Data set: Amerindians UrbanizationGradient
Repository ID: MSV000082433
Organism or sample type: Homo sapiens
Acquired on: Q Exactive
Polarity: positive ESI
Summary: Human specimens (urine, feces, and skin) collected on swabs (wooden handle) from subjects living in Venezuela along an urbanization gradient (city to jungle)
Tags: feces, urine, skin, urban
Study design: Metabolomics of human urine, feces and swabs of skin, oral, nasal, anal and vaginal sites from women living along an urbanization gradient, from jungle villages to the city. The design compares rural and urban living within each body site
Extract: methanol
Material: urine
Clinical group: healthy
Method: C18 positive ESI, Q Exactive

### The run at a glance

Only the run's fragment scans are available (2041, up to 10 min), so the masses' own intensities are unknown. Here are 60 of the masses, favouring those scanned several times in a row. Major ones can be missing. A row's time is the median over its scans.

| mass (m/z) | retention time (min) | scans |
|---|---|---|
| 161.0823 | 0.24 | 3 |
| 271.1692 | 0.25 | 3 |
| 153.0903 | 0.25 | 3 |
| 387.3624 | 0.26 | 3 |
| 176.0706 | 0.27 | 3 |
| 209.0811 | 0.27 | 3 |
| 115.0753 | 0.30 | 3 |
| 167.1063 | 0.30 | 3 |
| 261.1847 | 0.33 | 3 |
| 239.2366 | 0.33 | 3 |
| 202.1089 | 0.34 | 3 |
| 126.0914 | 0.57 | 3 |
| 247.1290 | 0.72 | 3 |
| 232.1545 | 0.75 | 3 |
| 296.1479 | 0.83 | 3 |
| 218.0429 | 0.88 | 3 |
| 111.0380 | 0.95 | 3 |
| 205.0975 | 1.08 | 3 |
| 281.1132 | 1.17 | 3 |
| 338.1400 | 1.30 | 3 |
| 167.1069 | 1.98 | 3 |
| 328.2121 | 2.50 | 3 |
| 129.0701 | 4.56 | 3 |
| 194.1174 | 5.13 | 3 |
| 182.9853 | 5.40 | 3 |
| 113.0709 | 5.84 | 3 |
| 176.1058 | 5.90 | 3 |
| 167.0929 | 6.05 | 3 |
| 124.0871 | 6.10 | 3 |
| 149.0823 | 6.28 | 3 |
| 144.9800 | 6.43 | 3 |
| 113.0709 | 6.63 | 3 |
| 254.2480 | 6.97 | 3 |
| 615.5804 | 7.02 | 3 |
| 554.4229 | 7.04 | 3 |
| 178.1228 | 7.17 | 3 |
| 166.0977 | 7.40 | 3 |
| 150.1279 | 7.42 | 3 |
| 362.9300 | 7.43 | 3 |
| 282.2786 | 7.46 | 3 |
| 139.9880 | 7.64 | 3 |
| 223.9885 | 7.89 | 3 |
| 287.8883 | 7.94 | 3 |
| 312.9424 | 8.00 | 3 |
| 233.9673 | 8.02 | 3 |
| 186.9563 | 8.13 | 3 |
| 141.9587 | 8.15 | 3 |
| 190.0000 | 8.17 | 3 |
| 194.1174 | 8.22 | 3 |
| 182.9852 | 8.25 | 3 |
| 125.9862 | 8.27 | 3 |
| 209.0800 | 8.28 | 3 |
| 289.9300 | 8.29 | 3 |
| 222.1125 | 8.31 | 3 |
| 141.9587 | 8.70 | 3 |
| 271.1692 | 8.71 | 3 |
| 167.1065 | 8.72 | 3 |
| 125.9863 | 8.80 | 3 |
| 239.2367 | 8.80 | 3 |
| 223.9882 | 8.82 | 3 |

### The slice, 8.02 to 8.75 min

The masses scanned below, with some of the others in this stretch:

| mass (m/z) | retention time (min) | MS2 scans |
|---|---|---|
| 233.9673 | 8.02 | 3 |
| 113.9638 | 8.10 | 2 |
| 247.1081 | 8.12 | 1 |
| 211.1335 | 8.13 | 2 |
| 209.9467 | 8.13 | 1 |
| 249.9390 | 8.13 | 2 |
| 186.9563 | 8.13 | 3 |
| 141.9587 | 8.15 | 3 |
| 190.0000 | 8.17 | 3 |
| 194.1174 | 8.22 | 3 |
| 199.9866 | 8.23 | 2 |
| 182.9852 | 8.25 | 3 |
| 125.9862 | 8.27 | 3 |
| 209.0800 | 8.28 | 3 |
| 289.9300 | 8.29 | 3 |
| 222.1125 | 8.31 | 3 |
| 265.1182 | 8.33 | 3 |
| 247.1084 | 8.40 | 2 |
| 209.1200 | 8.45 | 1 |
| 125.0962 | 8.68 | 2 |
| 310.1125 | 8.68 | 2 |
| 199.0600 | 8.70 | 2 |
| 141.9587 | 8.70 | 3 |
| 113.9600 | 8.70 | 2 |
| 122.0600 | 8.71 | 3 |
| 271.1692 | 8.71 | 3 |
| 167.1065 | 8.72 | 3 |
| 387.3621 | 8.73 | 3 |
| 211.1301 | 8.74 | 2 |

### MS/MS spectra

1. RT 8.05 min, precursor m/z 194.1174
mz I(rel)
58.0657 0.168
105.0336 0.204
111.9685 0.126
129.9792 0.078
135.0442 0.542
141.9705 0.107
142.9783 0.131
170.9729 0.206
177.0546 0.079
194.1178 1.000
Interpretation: The ion is C11H16NO2+.
Candidates, with the chance of each: 0.06 4-[2-(methylamino)propyl]benzoic acid, CNC(C)Cc1ccc(C(=O)O)cc1 as [M+H]+ | 0.06 3,4-Methylenedioxy-N-methylamphetamine (MDMA), CNC(C)Cc1ccc2c(c1)OCO2 as [M+H]+ | 0.05 (4-carboxyphenyl)methyl-trimethylazanium, C[N+](C)(C)Cc1ccc(C(=O)O)cc1 as [M]+ | 0.83 not listed

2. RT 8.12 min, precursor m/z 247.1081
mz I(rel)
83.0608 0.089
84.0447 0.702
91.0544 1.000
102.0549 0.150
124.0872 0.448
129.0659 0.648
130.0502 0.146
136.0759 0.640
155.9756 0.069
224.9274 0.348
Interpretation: Level 3: C13H14N2O3 | [M+H]+ | Antineoplaston A10 or isomer | O=C1CCC(NC(=O)Cc2ccccc2)C(=O)N1. Belongs to Carboxylic acids and derivatives.

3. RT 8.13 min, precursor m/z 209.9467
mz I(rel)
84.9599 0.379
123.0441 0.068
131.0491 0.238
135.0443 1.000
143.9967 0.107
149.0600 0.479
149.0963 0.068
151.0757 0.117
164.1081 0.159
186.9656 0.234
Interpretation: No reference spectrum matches. No formula scored well.

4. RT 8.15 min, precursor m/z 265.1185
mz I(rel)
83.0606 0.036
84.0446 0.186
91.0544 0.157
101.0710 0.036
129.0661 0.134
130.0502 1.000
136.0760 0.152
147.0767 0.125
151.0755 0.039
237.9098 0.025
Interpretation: Assigned ions: 130.0502 C5H8NO3+, 84.0446 C4H6NO+. Level 2: Phenylacetylglutamine | C13H16N2O4 | [M+H]+ | NC(=O)CCC(NC(=O)Cc1ccccc1)C(=O)O. Class: Carboxylic acids and derivatives.

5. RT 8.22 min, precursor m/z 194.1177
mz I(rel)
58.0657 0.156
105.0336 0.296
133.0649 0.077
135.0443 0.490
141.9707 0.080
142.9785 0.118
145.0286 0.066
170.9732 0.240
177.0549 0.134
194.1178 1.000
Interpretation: Fragments: 135.0443 C8H7O2+, 105.0336 C7H5O+, 58.0657 C3H8N+. The ion is C11H16NO2+.
Candidates, with the chance of each: 0.06 4-[2-(methylamino)propyl]benzoic acid, CNC(C)Cc1ccc(C(=O)O)cc1 as [M+H]+ | 0.06 3,4-Methylenedioxy-N-methylamphetamine (MDMA), CNC(C)Cc1ccc2c(c1)OCO2 as [M+H]+ | 0.05 (4-carboxyphenyl)methyl-trimethylazanium, C[N+](C)(C)Cc1ccc(C(=O)O)cc1 as [M]+ | 0.83 not listed

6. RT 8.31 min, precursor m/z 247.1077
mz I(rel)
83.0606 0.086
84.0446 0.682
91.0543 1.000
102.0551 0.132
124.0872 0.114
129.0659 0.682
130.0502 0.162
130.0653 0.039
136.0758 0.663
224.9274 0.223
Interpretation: Fragment formulas: 136.0758 C8H10NO+, 129.0659 C5H9N2O2+, 91.0543 C7H7+, 84.0446 C4H6NO+. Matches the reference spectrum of Antineoplaston A10. Formula C13H14N2O3, ion [M+H]+, structure O=C1CCC(NC(=O)Cc2ccccc2)C(=O)N1. (Carboxylic acids and derivatives)

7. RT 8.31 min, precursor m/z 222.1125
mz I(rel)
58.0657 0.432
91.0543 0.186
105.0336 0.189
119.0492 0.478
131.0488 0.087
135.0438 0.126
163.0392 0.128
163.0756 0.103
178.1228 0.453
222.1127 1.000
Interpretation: Assigned ions: 178.1228 C11H16NO+, 163.0392 C9H7O3+, 119.0492 C8H7O+, 105.0336 C7H5O+, 91.0543 C7H7+, 58.0657 C3H8N+. The ion is C12H16NO3+.
Candidates for C12H16NO3 [M]+, with the chance of each: 0.10 C[N+](C)(C)CC(=O)c1ccc(C(=O)O)cc1 (in silico) | 0.10 C[N+](C)(C)C(C(=O)O)C(=O)c1ccccc1 (in silico) | 0.80 not listed

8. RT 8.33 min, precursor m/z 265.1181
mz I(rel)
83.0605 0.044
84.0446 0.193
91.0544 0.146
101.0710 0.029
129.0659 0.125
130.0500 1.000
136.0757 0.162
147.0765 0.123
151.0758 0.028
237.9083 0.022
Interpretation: Phenylacetylglutamine, C13H16N2O4, [M+H]+, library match (level 2). SMILES NC(=O)CCC(NC(=O)Cc1ccccc1)C(=O)O Regioisomers cannot be ruled out by MS2. Class: Organic acids and derivatives / Carboxylic acids and derivatives.

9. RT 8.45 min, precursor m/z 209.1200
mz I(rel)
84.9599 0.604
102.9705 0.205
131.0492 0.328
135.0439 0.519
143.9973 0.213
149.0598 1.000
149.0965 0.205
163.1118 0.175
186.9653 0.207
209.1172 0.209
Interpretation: The ion is C12H17O3+.

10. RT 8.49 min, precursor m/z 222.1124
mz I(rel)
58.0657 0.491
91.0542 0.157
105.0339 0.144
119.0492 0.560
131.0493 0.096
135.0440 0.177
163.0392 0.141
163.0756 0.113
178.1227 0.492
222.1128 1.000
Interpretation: The ion is C12H16NO3+.
Candidates for C12H16NO3 [M]+, with the chance of each: 0.10 C[N+](C)(C)CC(=O)c1ccc(C(=O)O)cc1 (in silico) | 0.10 C[N+](C)(C)C(C(=O)O)C(=O)c1ccccc1 (in silico) | 0.80 not listed

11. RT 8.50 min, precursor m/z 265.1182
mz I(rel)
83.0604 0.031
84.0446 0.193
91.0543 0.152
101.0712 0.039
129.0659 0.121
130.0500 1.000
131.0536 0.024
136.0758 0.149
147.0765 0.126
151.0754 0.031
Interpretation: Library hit: Phenylacetylglutamine; C13H16N2O4; [M+H]+; NC(=O)CCC(NC(=O)Cc1ccccc1)C(=O)O. Stereochemistry is not determined. Belongs to Organic acids and derivatives / Carboxylic acids and derivatives.

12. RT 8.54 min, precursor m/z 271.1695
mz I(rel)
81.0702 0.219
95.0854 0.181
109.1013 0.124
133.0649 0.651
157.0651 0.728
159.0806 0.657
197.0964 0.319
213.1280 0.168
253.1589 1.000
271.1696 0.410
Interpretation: Assigned ions: 253.1589 C18H21O+, 159.0806 C11H11O+, 157.0651 C11H9O+. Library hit: Estrone; C18H22O2; [M+H]+; CC12CCC3c4ccc(O)cc4CCC3C1CCC2=O. Compound class: Lipids and lipid-like molecules > Steroids and steroid derivatives.

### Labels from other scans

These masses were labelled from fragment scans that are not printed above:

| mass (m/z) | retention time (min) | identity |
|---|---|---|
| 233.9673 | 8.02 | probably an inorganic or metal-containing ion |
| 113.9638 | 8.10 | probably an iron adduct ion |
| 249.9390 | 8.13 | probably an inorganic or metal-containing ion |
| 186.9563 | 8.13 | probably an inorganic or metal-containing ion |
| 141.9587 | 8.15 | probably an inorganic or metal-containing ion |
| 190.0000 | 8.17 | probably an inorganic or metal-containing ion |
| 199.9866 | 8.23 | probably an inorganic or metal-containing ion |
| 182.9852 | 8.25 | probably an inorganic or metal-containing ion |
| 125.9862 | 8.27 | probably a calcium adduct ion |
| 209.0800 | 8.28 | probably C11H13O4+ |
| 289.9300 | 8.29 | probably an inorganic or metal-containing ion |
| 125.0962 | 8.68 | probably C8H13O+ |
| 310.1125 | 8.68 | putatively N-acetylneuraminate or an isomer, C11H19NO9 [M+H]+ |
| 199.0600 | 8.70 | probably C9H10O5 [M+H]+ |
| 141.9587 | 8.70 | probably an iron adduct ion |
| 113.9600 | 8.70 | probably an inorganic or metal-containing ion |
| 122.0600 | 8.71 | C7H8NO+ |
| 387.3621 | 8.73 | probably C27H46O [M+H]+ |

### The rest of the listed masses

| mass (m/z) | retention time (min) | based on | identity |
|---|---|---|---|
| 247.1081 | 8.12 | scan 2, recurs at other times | tentatively Antineoplaston A10 or an isomer, C13H14N2O3 [M+H]+ (perhaps background, or a peak's tail) |
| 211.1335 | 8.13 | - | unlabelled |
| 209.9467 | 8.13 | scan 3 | unlabelled |
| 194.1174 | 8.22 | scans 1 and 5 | C11H16NO2+ |
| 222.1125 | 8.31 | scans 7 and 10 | C12H16NO3+ |
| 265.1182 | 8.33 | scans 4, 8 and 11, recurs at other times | putatively Phenylacetylglutamine, C13H16N2O4 [M+H]+ (perhaps background, or a peak's tail) |
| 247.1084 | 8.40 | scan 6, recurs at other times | putatively Antineoplaston A10, C13H14N2O3 [M+H]+ (perhaps background, or a peak's tail) |
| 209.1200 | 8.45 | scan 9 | C12H17O3+ |
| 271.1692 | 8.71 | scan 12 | putatively Estrone, C18H22O2 [M+H]+ |
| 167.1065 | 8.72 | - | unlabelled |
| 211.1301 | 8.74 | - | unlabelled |